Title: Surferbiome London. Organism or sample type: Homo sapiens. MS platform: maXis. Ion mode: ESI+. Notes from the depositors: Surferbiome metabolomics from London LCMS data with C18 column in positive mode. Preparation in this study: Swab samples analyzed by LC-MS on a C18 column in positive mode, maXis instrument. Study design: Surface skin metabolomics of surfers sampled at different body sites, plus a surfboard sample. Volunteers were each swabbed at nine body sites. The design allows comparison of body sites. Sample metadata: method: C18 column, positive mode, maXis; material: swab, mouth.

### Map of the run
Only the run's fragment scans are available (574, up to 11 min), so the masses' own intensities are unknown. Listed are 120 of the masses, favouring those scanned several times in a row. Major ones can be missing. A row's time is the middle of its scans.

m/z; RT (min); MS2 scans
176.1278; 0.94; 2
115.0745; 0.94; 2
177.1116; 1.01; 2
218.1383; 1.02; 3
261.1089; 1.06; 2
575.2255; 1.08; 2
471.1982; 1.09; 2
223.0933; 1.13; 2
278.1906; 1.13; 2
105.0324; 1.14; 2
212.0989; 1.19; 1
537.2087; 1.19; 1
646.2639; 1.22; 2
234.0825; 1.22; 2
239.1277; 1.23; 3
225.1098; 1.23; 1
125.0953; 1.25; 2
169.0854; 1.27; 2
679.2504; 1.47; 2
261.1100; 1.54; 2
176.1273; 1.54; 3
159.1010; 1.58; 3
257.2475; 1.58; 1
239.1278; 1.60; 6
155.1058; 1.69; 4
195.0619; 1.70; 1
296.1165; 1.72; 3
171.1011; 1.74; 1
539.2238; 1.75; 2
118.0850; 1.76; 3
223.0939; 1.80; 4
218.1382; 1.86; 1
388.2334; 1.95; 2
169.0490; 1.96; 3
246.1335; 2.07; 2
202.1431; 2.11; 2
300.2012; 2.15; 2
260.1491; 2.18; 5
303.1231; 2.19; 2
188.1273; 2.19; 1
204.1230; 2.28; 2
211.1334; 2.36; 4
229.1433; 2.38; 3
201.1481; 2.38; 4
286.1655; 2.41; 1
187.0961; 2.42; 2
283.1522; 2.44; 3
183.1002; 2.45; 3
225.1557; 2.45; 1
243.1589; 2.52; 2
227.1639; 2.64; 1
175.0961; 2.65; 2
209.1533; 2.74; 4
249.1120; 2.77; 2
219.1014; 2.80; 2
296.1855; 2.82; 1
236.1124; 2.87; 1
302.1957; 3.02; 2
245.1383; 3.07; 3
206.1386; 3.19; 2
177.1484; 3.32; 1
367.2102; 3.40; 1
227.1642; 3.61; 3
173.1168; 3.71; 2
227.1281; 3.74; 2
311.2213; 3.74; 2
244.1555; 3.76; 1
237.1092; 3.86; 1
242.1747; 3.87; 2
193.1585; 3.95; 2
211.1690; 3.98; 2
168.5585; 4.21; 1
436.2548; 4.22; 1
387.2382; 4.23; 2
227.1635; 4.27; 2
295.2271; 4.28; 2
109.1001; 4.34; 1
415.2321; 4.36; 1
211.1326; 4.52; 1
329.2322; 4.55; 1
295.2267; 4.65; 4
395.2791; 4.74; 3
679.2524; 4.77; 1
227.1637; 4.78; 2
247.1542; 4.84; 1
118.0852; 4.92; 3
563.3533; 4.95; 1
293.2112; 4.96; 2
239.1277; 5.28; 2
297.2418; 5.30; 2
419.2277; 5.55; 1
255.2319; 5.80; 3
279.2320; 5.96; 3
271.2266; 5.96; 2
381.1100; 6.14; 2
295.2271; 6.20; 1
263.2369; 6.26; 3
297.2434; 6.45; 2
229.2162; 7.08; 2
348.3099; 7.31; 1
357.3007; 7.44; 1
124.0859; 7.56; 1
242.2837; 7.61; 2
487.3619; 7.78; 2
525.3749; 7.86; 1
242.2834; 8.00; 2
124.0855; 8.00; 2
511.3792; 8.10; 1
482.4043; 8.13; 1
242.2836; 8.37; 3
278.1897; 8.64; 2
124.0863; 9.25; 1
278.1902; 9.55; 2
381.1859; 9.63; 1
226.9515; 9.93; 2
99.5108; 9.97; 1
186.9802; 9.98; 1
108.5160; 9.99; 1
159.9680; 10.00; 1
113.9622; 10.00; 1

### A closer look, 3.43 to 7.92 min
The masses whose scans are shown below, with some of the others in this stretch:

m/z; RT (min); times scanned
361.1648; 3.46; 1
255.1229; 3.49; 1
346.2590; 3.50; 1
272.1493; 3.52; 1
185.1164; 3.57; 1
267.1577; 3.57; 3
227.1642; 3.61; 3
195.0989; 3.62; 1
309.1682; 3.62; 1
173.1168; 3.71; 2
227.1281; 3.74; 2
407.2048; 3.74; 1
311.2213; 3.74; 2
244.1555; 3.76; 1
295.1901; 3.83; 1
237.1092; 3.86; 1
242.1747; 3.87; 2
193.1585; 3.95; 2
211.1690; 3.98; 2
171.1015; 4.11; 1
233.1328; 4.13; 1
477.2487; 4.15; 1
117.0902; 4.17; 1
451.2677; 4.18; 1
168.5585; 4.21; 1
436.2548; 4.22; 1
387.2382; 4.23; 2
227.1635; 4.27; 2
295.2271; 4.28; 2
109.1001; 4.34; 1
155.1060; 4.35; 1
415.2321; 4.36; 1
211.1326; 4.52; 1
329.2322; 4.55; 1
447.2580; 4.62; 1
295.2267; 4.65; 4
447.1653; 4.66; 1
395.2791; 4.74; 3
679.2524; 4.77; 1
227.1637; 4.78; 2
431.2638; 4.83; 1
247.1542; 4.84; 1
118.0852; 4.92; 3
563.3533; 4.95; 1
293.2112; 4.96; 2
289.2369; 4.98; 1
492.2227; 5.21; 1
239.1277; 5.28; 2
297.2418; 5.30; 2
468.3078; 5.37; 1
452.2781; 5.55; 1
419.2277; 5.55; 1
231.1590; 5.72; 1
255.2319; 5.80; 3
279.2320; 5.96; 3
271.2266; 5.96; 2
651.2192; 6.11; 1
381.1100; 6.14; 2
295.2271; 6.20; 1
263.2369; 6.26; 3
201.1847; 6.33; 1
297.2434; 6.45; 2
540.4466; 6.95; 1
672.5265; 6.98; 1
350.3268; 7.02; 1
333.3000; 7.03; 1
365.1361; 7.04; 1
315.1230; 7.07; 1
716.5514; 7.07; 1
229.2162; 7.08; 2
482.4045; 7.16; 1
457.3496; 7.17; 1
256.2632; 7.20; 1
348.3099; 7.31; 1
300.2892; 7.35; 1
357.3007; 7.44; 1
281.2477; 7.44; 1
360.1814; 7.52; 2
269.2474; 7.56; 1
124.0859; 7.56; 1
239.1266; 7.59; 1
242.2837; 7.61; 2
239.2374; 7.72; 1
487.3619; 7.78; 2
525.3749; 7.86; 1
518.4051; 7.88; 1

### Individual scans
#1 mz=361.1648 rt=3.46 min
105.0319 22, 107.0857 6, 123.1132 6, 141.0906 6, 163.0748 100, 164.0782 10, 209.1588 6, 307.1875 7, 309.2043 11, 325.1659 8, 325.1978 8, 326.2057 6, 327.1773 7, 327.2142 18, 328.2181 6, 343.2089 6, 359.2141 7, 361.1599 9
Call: Ion formula C20H25O6+; adduct and structure open.
Assigned peaks: 107.0857: C8H11+; 141.0906: C8H13O2+; 163.0748: C10H11O2+; 361.1599: precursor

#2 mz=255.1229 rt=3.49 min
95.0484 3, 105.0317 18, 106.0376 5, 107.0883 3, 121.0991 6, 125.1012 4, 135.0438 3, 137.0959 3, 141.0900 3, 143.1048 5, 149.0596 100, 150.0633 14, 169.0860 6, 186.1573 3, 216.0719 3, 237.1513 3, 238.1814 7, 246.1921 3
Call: Best ion formula, uncertain: C13H19O5+.
Assigned peaks: 149.0596: C9H9O2+; 169.0860: C9H13O3+ loss of C4H6O2

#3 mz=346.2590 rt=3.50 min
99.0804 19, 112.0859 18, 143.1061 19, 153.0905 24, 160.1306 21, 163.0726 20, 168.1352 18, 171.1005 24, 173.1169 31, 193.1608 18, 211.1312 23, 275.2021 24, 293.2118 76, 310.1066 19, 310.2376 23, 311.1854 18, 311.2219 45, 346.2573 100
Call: Best ion formula, uncertain: C18H36NO5+. A better scan would help confirm this.

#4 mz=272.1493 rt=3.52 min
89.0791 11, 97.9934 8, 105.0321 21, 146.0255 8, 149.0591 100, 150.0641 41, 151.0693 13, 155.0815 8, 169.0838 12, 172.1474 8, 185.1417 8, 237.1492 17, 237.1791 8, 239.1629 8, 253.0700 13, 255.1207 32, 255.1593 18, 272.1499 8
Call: Best ion formula, uncertain: C13H22NO5+.
Assigned peaks: 105.0321: C7H5O+; 149.0591: C9H9O2+; 255.1207: C13H19O5+ loss of NH3; 272.1499: precursor

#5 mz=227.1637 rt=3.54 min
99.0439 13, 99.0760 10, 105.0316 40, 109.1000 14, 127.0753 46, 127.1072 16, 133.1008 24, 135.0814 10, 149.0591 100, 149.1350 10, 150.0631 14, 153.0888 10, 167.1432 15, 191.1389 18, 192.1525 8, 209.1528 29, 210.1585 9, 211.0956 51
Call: Best ion formula, uncertain: C13H23O3+. A better scan would help confirm this. Some main peaks are unassigned, so the spectrum may be mixed.

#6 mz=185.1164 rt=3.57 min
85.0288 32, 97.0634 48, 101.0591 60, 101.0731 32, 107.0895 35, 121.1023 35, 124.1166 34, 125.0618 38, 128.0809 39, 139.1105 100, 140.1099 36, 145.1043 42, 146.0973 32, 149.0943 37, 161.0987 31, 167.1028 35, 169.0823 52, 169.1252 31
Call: Ion formula C10H17O3+; adduct and structure open. A better scan would help confirm this. Some main peaks are unassigned, so the spectrum may be mixed.

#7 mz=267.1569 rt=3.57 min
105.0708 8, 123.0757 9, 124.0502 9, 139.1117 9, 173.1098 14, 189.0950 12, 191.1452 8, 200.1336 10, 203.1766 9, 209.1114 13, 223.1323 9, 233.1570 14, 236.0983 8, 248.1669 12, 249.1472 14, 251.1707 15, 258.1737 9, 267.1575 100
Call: Best ion formula, uncertain: C13H24NaO4+. The call may need more than this one scan.

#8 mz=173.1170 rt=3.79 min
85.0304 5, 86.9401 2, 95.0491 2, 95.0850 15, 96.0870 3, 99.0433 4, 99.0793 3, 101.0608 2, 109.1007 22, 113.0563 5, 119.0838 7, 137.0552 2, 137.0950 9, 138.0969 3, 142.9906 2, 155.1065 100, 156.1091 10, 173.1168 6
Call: Ion C9H17O3+, likely [M+H]+ of C9H16O3; structure open.
Possible structures for C9H16O3 [M+H]+ (probability): 4-oxononanoic acid, CCCCCC(=O)CCC(=O)O 20%; 6-(2-hydroxybutyl)oxan-2-one, CCC(O)CC1CCCC(=O)O1 6%; none of these 74%
Assigned peaks: 95.0850: C7H11+ loss of C2H6O3; 109.1007: C8H13+ loss of CH2O2 + H2O; 137.0950: C9H13O+ loss of 2 H2O; 155.1065: C9H15O2+ loss of H2O; 173.1168: precursor

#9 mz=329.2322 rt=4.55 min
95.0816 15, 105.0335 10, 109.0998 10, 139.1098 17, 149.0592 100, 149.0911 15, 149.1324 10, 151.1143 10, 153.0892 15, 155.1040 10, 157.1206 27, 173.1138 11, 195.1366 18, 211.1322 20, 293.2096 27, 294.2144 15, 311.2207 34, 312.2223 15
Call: Ion formula C18H33O5+; adduct and structure open.
Assigned peaks: 105.0335: C7H5O+; 109.0998: C8H13+; 149.0592: C9H9O2+; 149.1324: C11H17+; 195.1366: C12H19O2+; 211.1322: C12H19O3+; 293.2096: C18H29O3+ loss of 2 H2O; 311.2207: C18H31O4+ loss of H2O

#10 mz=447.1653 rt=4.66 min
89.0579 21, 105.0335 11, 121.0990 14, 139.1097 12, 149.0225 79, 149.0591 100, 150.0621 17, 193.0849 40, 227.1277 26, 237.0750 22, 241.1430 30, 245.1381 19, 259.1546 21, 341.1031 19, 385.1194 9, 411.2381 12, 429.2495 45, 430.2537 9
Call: Ion C23H27O9+, likely [M+H]+ of C23H26O9; structure open. Class: Benzene and substituted derivatives.
Possible structures for C23H26O9 [M+H]+ (probability): O=C(OCCOCCOC(=O)c1ccccc1C(=O)OCCOCCO)c1ccccc1 (in silico) 22%; none of these 78%
Assigned peaks: 105.0335: C7H5O+; 149.0225: C8H5O3+; 149.0591: C9H9O2+; 193.0849: C11H13O3+; 227.1277: C12H19O4+; 237.0750: C12H13O5+; 241.1430: C13H21O4+; 245.1381: C12H21O5+

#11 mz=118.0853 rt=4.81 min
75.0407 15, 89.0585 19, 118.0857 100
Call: Ion formula C5H12NO2+; adduct and structure open.
Assigned peaks: 89.0585: C4H9O2+ loss of CH3N; 118.0857: precursor

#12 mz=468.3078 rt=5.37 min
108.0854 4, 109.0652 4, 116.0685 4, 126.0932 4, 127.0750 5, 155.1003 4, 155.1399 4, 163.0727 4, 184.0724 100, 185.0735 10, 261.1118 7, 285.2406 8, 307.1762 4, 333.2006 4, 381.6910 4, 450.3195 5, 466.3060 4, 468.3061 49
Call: Best ion formula, uncertain: C22H47NO7P+. Class: Glycerophospholipids.
Assigned peaks: 109.0652: C7H9O+; 127.0750: C7H11O2+; 184.0724: C5H15NO4P+; 285.2406: C17H33O3+; 468.3061: precursor

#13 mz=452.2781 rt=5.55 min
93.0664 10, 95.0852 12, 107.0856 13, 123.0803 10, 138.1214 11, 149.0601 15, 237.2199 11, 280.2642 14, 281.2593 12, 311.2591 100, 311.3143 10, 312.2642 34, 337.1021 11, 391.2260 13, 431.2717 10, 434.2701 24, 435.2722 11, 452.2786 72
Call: Level 3: LPE 16:1 | C21H42NO7P | [M+H]+.
Assigned peaks: 95.0852: C7H11+; 107.0856: C8H11+; 123.0803: C8H11O+; 149.0601: C9H9O2+; 237.2199: C16H29O+; 452.2786: precursor

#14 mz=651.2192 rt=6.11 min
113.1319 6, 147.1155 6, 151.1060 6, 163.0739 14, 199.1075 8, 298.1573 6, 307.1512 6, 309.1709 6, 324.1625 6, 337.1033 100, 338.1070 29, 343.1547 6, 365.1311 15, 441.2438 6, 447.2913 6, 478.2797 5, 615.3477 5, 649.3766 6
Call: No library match. Formula: undetermined. Low-mass fragments fit 147.1155 C11H15+, 113.1319 C8H17+.

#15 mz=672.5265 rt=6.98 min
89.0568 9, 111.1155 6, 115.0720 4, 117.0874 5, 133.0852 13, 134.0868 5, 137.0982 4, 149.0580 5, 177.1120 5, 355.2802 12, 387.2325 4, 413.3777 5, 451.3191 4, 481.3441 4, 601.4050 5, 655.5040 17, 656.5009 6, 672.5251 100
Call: Best ion formula, uncertain: C34H74NO11+. A better scan would help confirm this.

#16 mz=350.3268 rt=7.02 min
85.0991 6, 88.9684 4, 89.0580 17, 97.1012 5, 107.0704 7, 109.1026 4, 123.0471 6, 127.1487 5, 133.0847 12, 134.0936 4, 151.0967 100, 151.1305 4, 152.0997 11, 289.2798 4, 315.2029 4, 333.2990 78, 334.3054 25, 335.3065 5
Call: Ion C19H44NO4+, likely [M+NH4]+ of C19H40O4; structure open. A better scan would help confirm this.
Possible structures for C19H40O4 [M+NH4]+ (probability): 2-[2-(2-tridecoxyethoxy)ethoxy]ethanol, CCCCCCCCCCCCCOCCOCCOCCO 32%; none of these 68%
Assigned peaks: 97.1012: C7H13+; 107.0704: C4H11O3+; 151.0967: C6H15O4+; 333.2990: C19H41O4+ loss of NH3

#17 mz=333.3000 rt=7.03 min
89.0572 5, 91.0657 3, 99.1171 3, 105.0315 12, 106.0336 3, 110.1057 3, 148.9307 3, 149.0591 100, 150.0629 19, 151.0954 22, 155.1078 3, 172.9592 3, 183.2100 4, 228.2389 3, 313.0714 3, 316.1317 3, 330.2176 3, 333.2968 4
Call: Elutes with scan 16, and together they fit one molecule, C19H40O4, as [M+NH4]+ there and [M+H]+ here. So this ion is probably C19H41O4+.

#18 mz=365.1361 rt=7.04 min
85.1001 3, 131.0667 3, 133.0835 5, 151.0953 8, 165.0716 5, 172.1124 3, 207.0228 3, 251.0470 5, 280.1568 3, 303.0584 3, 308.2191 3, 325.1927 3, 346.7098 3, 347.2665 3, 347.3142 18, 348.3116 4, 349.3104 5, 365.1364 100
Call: Best ion formula, uncertain: C20H22NaO5+. This ion alone may not settle the call.

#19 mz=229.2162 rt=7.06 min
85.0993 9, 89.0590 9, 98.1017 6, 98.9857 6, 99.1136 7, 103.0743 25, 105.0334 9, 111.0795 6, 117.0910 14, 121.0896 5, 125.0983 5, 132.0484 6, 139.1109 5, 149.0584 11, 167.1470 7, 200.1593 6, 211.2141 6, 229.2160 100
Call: Ion formula C14H29O2+; adduct and structure open.

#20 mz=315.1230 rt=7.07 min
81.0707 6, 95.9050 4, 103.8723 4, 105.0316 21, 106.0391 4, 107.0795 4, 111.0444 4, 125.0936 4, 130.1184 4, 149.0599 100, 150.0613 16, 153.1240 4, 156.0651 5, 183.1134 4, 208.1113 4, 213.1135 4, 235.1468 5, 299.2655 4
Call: Ion C18H19O5+, likely [M+H]+ of C18H18O5; structure open.
Possible structures for C18H18O5 [M+H]+ (probability): Diethylene glycol dibenzoate, O=C(OCCOCCOC(=O)c1ccccc1)c1ccccc1 43%; none of these 57%
Assigned peaks: 149.0599: C9H9O2+

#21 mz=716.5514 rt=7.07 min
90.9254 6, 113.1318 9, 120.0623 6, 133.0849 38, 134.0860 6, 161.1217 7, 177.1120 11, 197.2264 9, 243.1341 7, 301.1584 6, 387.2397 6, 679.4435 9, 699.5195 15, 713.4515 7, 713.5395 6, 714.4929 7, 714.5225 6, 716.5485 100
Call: Best ion formula, uncertain: C36H78NO12+.

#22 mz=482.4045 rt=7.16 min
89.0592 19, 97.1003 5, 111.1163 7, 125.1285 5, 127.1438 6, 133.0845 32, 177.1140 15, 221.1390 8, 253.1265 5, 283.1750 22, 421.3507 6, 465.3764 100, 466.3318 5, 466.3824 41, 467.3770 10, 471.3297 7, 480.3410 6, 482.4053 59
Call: Ion C25H56NO7+, likely [M+NH4]+ of C25H52O7; structure open.
Possible structures for C25H52O7 [M+NH4]+ (probability): CCCCCCCCCCCCCOCCOCCOCCOCCOCCOCCO 17%; CC(C)CCCCCCCCCCOCCOCCOCCOCCOCCOCCO 15%; none of these 68%
Assigned peaks: 97.1003: C7H13+; 111.1163: C8H15+; 253.1265: C10H21O7+; 283.1750: C12H27O7+; 421.3507: C23H49O6+ loss of C2H7NO; 465.3764: C25H53O7+ loss of NH3; 482.4053: precursor

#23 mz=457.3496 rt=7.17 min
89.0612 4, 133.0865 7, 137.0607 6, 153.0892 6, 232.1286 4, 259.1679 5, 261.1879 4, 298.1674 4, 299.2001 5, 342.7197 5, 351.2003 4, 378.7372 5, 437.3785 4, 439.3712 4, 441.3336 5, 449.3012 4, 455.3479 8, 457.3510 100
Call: Best ion formula, uncertain: C24H50NaO6+. This ion alone may not settle the call.

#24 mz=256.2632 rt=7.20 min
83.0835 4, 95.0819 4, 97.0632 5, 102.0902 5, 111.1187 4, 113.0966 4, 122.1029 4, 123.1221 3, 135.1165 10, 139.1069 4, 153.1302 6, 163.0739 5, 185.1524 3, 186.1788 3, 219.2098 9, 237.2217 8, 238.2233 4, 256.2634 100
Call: Best ion formula, uncertain: C16H34NO+.

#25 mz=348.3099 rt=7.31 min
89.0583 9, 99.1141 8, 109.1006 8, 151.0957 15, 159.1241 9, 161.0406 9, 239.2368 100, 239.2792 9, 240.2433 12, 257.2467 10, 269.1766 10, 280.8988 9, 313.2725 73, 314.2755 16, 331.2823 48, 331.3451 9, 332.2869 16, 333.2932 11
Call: Tentatively the lipid MG 16:0 (C19H38O4, [M+NH4]+).
Assigned peaks: 109.1006: C8H13+; 151.0957: C6H15O4+; 239.2368: C16H31O+; 257.2467: C16H33O2+ loss of C3H9NO2; 313.2725: C19H37O3+ loss of H2O + NH3; 331.2823: C19H39O4+ loss of NH3

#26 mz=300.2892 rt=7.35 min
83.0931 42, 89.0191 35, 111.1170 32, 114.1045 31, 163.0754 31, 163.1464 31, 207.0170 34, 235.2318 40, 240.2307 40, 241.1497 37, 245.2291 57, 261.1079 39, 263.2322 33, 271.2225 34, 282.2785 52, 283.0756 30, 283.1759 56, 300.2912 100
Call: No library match. Formula: undetermined. Losses from the precursor: H2O to 282.2785. Low-mass fragments fit 111.1170 C8H15+.

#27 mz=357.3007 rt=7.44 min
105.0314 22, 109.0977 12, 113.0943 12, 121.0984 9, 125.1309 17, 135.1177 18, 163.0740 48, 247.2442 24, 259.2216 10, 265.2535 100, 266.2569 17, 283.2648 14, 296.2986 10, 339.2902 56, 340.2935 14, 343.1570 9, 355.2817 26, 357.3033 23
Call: Ion formula C21H41O4+; adduct and structure open.

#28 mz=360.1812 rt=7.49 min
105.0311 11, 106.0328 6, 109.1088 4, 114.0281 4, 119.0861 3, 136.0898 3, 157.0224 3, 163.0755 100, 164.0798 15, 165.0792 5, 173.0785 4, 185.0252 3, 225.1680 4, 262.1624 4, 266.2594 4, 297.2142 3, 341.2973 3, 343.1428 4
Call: Ion formula C20H26NO5+; adduct and structure open. A better scan would help confirm this.
Assigned peaks: 163.0755: C10H11O2+

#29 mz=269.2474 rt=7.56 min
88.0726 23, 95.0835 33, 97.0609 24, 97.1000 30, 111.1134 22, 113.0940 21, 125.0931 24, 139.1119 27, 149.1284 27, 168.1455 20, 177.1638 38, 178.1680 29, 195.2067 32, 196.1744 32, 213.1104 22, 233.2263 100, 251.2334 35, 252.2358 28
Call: Ion C17H33O2+, likely [M+H]+ of C17H32O2; structure open. Some main peaks are unassigned, so the spectrum may be mixed.

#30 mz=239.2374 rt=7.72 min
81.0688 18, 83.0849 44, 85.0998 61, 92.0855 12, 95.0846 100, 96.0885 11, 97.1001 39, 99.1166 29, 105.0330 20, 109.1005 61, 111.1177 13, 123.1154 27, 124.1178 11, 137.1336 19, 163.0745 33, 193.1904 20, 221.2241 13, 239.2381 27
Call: Ion formula C16H31O+; adduct and structure open. Class: Fatty Acyls.
Assigned peaks: 81.0688: C6H9+; 83.0849: C6H11+; 85.0998: C6H13+; 95.0846: C7H11+; 97.1001: C7H13+; 99.1166: C7H15+; 109.1005: C8H13+; 123.1154: C9H15+; 221.2241: C16H29+ loss of H2O; 239.2381: precursor

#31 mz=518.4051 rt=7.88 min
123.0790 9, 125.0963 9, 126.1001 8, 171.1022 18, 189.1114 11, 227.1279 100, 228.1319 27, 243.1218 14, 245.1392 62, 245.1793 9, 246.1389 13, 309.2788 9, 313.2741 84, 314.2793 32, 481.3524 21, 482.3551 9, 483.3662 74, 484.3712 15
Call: Ion formula C28H56NO7+; adduct and structure open. Class: Glycerolipids.
Assigned peaks: 123.0790: C8H11O+; 125.0963: C8H13O+; 189.1114: C9H17O4+; 227.1279: C12H19O4+; 243.1218: C12H19O5+; 245.1392: C15H19NO2+•; 309.2788: C20H37O2+; 313.2741: C19H37O3+; 483.3662: C28H51O6+ loss of H2O + NH3

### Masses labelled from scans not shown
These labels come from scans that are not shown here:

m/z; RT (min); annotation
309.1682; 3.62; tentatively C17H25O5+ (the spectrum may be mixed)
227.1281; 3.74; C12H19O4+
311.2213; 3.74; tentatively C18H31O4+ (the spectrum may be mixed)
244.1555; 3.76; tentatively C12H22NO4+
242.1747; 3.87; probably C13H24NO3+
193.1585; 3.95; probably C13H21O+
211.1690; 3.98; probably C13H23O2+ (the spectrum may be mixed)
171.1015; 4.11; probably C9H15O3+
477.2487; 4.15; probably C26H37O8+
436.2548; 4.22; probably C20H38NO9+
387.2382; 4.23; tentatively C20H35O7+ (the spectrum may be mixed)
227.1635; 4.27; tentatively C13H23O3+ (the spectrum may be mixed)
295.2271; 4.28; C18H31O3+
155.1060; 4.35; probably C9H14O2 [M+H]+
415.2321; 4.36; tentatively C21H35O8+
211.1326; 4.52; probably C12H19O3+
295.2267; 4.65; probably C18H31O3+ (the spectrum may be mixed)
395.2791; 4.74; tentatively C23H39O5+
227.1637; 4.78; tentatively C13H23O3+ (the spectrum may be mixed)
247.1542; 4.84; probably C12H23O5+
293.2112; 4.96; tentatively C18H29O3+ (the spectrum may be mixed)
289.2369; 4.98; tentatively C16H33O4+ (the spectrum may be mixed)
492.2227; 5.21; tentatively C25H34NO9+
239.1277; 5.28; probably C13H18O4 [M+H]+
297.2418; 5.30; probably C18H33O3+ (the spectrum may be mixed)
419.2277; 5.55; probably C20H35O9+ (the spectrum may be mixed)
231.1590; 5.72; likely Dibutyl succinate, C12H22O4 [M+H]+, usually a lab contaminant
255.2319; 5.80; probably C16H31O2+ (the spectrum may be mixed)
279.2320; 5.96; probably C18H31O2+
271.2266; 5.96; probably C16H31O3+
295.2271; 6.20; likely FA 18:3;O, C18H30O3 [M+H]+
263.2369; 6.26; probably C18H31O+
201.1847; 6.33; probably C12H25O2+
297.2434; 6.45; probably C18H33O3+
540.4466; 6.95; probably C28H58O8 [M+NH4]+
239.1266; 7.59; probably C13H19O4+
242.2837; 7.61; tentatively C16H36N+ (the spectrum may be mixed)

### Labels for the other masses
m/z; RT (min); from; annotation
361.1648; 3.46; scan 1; C20H25O6+
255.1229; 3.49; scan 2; tentatively C13H19O5+
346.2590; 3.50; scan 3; tentatively C18H36NO5+
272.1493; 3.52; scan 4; tentatively C13H22NO5+
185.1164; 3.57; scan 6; probably C10H17O3+ (the spectrum may be mixed)
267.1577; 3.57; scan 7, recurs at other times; tentatively C13H24NaO4+ (perhaps background, or a peak's tail)
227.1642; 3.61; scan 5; tentatively C13H23O3+ (the spectrum may be mixed)
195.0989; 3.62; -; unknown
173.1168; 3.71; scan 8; probably C9H16O3 [M+H]+
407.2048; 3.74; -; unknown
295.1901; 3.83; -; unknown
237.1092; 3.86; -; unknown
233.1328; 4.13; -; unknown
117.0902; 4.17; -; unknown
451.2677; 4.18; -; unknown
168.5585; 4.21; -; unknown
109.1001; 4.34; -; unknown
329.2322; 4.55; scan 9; C18H33O5+
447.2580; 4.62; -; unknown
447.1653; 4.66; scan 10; probably C23H26O9 [M+H]+
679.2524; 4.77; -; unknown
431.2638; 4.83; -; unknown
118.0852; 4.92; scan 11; C5H12NO2+
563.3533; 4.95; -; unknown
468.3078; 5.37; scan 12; tentatively C22H47NO7P+
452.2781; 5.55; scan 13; LPE 16:1, C21H42NO7P [M+H]+
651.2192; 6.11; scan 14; unknown
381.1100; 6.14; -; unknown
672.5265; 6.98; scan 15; tentatively C34H74NO11+
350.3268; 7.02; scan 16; probably C19H40O4 [M+NH4]+
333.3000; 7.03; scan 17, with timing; probably [M+H]+ of the molecule that gives 350.3268 (C19H40O4)
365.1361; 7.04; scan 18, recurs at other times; tentatively C20H22NaO5+ (perhaps background, or a peak's tail)
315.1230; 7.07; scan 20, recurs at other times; probably C18H18O5 [M+H]+ (perhaps background, or a peak's tail)
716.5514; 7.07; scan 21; tentatively C36H78NO12+
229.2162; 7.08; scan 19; probably C14H29O2+
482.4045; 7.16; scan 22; probably C25H52O7 [M+NH4]+
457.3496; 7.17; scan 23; tentatively C24H50NaO6+
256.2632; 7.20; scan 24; tentatively C16H34NO+
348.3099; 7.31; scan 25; tentatively MG 16:0, C19H38O4 [M+NH4]+
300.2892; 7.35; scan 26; unknown
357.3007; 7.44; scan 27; probably C21H41O4+
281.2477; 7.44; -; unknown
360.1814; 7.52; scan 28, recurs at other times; probably C20H26NO5+ (perhaps background, or a peak's tail)
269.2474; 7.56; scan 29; probably C17H32O2 [M+H]+ (the spectrum may be mixed)
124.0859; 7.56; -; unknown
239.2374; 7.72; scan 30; C16H31O+
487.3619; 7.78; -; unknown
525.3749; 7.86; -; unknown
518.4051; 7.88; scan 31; C28H56NO7+

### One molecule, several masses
- At 7.02 min, 2 masses probably come from one molecule, C19H40O4: 350.3268 [M+NH4]+ and 333.3000 [M+H]+.